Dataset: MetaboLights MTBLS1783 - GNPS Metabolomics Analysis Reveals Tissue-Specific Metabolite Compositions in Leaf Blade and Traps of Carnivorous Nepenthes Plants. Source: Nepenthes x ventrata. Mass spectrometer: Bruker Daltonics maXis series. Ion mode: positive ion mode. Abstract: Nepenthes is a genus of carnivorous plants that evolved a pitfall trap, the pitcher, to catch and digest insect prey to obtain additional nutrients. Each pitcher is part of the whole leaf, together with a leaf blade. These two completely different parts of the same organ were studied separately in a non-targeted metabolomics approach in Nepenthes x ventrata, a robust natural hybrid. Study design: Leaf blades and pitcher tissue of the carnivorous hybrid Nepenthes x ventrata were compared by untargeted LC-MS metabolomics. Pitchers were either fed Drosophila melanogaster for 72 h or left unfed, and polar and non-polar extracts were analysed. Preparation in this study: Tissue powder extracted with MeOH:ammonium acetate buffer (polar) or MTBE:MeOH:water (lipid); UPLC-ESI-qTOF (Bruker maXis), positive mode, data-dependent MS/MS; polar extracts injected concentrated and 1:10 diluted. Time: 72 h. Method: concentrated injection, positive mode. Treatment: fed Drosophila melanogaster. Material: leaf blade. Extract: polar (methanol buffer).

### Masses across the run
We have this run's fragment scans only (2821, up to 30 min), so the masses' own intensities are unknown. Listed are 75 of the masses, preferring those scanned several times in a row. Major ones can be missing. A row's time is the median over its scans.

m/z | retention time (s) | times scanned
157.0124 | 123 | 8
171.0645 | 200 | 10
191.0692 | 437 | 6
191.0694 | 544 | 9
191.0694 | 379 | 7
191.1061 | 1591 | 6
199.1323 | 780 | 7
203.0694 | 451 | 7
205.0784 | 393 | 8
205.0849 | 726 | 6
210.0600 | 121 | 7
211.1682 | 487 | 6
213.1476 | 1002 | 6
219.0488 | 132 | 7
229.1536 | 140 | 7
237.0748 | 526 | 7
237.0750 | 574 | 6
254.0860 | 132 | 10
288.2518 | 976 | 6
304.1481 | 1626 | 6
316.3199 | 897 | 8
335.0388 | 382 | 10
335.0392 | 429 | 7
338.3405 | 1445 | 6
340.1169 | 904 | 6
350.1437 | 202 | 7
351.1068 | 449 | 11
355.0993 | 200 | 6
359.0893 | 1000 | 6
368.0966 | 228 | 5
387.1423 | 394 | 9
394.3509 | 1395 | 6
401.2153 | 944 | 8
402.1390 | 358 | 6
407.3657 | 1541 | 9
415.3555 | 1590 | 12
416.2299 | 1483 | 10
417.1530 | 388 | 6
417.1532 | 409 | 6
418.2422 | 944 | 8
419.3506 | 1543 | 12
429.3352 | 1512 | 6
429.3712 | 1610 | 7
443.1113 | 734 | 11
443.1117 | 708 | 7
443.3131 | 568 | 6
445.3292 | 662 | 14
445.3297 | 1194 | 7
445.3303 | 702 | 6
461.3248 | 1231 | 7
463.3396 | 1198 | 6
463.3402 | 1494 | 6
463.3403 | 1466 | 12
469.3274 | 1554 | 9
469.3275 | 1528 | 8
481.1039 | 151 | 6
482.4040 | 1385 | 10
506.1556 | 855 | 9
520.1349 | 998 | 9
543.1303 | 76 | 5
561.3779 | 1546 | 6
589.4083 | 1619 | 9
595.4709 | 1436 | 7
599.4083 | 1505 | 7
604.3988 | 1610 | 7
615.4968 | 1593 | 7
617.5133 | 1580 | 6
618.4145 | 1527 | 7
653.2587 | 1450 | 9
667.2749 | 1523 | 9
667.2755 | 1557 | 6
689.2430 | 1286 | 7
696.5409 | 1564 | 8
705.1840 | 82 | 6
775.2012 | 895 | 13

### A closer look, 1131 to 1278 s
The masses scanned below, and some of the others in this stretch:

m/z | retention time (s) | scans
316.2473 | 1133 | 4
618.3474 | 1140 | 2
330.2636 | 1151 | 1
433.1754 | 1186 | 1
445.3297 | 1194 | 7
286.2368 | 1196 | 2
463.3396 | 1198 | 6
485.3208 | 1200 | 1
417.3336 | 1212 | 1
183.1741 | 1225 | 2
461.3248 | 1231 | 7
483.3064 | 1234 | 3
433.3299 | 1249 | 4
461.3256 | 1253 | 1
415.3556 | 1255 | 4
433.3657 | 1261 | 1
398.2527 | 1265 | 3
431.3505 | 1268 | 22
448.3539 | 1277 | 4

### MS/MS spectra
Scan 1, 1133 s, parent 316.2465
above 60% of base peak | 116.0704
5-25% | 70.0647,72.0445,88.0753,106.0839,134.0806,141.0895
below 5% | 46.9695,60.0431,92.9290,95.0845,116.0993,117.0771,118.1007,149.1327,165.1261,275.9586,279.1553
Ion formula C17H34NO4+; adduct and structure open. Estimated probability 1.00. Likely class: Fatty Acyls.
Peaks: 70.0647 C4H8N+; 72.0445 C3H6NO+; 88.0753 C4H10NO+; 95.0845 C7H11+; 116.0704 C5H10NO2+; 134.0806 C5H12NO3+; 149.1327 C11H17+; 165.1261 C11H17O+

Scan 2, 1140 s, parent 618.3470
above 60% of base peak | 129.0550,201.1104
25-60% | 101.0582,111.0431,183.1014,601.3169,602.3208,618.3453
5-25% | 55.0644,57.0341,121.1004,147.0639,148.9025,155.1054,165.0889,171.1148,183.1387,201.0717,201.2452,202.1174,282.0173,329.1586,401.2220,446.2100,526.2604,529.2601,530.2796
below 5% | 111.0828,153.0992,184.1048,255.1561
[M+NH4]+ of C30H48O12, probably (AA-BD)3 cyclic, O=C1CCCCC(=O)OCCCCOC(=O)CCCCC(=O)OCCCCOC(=O)CCCCC(=O)OCCCCO1. Estimated probability 0.76. Likely class: Carboxylic acids and derivatives. This scan alone may not settle the call.
Peaks: 57.0341 C3H5O+; 111.0431 C6H7O2+; 121.1004 C9H13+; 129.0550 C6H9O3+; 147.0639 C6H11O4+; 155.1054 C9H15O2+; 183.1014 C10H15O3+; 329.1586 C16H25O7+; 529.2601 C26H41O11+; 601.3169 C30H49O12+; 618.3453 C30H52NO12+ (precursor)
Possible structures for C30H48O12 [M+NH4]+ (probability): (AA-BD)3 cyclic, O=C1CCCCC(=O)OCCCCOC(=O)CCCCC(=O)OCCCCOC(=O)CCCCC(=O)OCCCCO1 0.76; none of these 0.24

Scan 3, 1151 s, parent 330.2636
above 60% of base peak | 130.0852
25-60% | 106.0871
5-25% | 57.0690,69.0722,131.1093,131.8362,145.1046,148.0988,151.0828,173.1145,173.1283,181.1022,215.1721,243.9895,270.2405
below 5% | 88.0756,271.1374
Ion formula probably C18H36NO4+. Estimated probability 0.82.
Peaks: 57.0690 C4H9+; 88.0756 C4H10NO+; 130.0852 C6H12NO2+; 270.2405 C16H32NO2+

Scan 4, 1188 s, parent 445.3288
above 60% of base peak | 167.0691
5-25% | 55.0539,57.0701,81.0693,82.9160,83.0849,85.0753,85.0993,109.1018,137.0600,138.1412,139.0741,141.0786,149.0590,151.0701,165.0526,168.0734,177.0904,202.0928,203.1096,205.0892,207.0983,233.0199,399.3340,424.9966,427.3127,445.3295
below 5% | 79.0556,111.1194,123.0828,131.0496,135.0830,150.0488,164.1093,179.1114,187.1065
Ion formula C28H45O4+; adduct and structure open. Estimated probability 0.92.
Peaks: 55.0539 C4H7+; 57.0701 C4H9+; 81.0693 C6H9+; 83.0849 C6H11+; 109.1018 C8H13+; 131.0496 C9H7O+; 137.0600 C8H9O2+; 139.0741 C8H11O2+; 149.0590 C9H9O2+; 167.0691 C9H11O3+; 177.0904 C11H13O2+; 445.3295 C28H45O4+ (precursor)

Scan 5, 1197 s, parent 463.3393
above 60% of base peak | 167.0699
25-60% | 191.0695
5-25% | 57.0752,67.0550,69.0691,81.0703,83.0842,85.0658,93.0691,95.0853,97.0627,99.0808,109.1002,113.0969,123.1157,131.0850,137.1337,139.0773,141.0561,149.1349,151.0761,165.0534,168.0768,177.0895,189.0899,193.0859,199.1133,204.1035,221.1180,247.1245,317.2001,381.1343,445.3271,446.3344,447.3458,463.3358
Ion formula probably C28H47O5+. Estimated probability 0.87.
Peaks: 69.0691 C5H9+; 81.0703 C6H9+; 93.0691 C7H9+; 95.0853 C7H11+; 99.0808 C6H11O+; 109.1002 C8H13+; 123.1157 C9H15+; 131.0850 C10H11+; 165.0534 C9H9O3+; 167.0699 C9H11O3+; 168.0768 C9H12O3+•; 177.0895 C11H13O2+; 189.0899 C12H13O2+; 191.0695 C11H11O3+; 193.0859 C11H13O3+; 463.3358 C28H47O5+ (precursor)

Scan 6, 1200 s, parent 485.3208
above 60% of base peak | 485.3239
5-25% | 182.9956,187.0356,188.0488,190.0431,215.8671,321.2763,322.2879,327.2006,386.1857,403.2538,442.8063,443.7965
Ion formula C28H46NaO5+; adduct and structure open. This ion alone may not settle the call.

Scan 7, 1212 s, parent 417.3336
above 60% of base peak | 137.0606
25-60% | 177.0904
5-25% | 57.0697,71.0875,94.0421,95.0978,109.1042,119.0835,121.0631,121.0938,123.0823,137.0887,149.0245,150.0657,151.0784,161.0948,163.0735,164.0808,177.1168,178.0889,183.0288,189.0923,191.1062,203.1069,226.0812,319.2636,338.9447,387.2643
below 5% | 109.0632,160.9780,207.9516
C27H45O3+; most likely C27H44O3 as [M+H]+. No structure assigned.

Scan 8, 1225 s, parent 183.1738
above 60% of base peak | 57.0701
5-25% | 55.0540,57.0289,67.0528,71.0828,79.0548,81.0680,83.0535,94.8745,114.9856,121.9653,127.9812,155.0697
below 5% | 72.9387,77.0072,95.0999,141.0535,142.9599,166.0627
Ion formula C12H23O+; adduct and structure open. Estimated probability 0.99.
Peaks: 55.0540 C4H7+; 57.0701 C4H9+; 79.0548 C6H7+

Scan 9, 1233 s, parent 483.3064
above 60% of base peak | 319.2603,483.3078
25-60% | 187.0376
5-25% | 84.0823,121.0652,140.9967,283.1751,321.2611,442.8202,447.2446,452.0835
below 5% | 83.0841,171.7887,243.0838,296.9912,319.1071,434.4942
Ion formula C28H44NaO5+; adduct and structure open. This ion alone may not settle the call. Estimated probability 0.95.
Peaks: 121.0652 C8H9O+; 187.0376 C11H7O3+; 319.2603 C19H36NaO2+; 321.2611 C17H37O5+; 483.3078 C28H44NaO5+ (precursor)

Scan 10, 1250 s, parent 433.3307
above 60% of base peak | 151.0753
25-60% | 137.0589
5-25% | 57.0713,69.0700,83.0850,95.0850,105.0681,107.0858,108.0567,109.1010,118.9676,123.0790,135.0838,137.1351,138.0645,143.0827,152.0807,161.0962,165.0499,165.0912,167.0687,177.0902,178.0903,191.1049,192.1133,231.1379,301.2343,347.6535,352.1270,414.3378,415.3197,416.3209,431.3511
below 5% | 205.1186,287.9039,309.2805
Ion formula C27H45O4+; adduct and structure open. Estimated probability 0.91.
Peaks: 69.0700 C5H9+; 83.0850 C6H11+; 95.0850 C7H11+; 107.0858 C8H11+; 109.1010 C8H13+; 137.0589 C8H9O2+; 151.0753 C9H11O2+; 161.0962 C11H13O+; 165.0912 C10H13O2+; 177.0902 C11H13O2+; 231.1379 C15H19O2+; 415.3197 C27H43O3+

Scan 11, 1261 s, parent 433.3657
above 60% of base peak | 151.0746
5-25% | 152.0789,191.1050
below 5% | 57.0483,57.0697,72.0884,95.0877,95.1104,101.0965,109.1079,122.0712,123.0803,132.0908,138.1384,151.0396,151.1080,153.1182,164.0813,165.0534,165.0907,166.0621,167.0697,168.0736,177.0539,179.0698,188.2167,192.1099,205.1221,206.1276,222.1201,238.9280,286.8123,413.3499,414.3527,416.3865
Ion formula probably C28H49O3+. This scan alone may not settle the call. Estimated probability 0.78.
Peaks: 151.0746 C9H11O2+
Possible structures for C28H48O3 [M+H]+ (probability): 13'-Hydroxy-gamma-tocopherol, Cc1c(O)cc2c(c1C)OC(C)(CCCC(C)CCCC(C)CCCC(C)CO)CC2 0.10; COc1cc2c(c(C)c1O)OC(C)(CCCC(C)CCCC(C)CCCC(C)C)CC2 0.05; Cc1c(C)c2c(c(O)c1O)CCC(C)(CCCC(C)CCCC(C)CCCC(C)C)O2 0.04; none of these 0.81

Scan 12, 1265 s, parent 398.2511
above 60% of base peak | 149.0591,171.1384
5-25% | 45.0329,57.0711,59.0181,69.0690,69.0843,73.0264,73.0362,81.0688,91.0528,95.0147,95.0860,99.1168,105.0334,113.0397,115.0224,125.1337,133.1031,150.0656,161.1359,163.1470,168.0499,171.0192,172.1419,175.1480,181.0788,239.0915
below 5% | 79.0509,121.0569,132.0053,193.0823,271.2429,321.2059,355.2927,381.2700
Low-mass fragments fit 163.1470 C12H19+, 99.1168 C7H15+, 95.0860 C7H11+, 81.0688 C6H9+, 69.0690 C5H9+, 45.0329 C2H5O+.

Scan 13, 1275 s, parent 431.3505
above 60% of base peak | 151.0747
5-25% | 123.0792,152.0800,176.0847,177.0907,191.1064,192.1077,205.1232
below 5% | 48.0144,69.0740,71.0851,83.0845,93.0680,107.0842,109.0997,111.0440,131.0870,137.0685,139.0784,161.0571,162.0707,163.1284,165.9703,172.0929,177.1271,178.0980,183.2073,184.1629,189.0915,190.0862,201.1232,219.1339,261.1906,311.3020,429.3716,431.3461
Ion formula C28H47O3+; adduct and structure open. This scan alone may not settle the call. Estimated probability 0.92.
Peaks: 71.0851 C5H11+; 83.0845 C6H11+; 107.0842 C8H11+; 123.0792 C8H11O+; 151.0747 C9H11O2+; 177.0907 C11H13O2+; 191.1064 C12H15O2+; 431.3461 C28H47O3+ (precursor)

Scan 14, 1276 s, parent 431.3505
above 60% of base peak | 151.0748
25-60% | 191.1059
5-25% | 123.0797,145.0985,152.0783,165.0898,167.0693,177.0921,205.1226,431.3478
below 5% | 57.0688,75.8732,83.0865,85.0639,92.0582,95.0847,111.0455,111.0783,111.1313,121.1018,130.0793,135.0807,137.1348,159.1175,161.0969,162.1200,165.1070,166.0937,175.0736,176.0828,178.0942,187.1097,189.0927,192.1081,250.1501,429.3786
Ion formula probably C28H47O3+. Estimated probability 0.82. Likely class: Prenol lipids.
Peaks: 123.0797 C8H11O+; 151.0748 C9H11O2+; 165.0898 C10H13O2+; 167.0693 C9H11O3+; 191.1059 C12H15O2+; 205.1226 C13H17O2+; 431.3478 C28H47O3+ (precursor)
Possible structures for C28H46O3 [M+H]+ (probability): Cc1c(O)cc2c(c1C)OC(C)(CCCC(C)CCCC(C)CCCC(C)C=O)CC2 (in silico) 0.13; Cc1c(O)cc2c(c1C)OC(C)(CCCC(C)CCCC(C)CCC1OC1(C)C)CC2 (in silico) 0.04; none of these 0.83

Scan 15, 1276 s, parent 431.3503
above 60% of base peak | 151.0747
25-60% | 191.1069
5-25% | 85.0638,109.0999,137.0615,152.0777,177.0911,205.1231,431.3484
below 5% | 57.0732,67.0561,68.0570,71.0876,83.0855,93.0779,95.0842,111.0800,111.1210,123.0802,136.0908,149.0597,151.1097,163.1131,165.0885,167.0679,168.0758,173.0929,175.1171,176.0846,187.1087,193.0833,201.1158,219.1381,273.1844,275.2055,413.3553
Ion formula probably C28H47O3+. Estimated probability 0.82. Likely class: Prenol lipids.
Peaks: 85.0638 C5H9O+; 109.0999 C8H13+; 123.0802 C8H11O+; 151.0747 C9H11O2+; 177.0911 C11H13O2+; 191.1069 C12H15O2+; 219.1381 C14H19O2+; 431.3484 C28H47O3+ (precursor)
Possible structures for C28H46O3 [M+H]+ (probability): Cc1c(O)cc2c(c1C)OC(C)(CCCC(C)CCCC(C)CCCC(C)C=O)CC2 (in silico) 0.13; Cc1c(O)cc2c(c1C)OC(C)(CCCC(C)CCCC(C)CCC1OC1(C)C)CC2 (in silico) 0.04; none of these 0.83

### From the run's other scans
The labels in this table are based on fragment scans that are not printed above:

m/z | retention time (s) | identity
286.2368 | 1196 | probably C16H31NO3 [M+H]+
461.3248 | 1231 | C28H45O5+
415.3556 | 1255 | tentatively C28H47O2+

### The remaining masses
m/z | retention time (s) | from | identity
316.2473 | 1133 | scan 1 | C17H34NO4+
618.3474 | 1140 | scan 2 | likely (AA-BD)3 cyclic, C30H48O12 [M+NH4]+, usually a lab contaminant
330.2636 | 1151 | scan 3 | tentatively C18H36NO4+
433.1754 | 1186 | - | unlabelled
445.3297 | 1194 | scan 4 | C28H45O4+
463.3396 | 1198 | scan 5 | tentatively C28H47O5+
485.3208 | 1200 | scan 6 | probably C28H46NaO5+
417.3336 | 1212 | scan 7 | probably C27H44O3 [M+H]+
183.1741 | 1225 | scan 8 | C12H23O+
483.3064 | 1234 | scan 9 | probably C28H44NaO5+
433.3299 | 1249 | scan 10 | C27H45O4+
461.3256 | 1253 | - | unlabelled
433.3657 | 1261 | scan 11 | tentatively C28H49O3+
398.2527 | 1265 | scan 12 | unlabelled
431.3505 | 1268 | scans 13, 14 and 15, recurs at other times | probably C28H47O3+ (perhaps background, or a peak's tail)
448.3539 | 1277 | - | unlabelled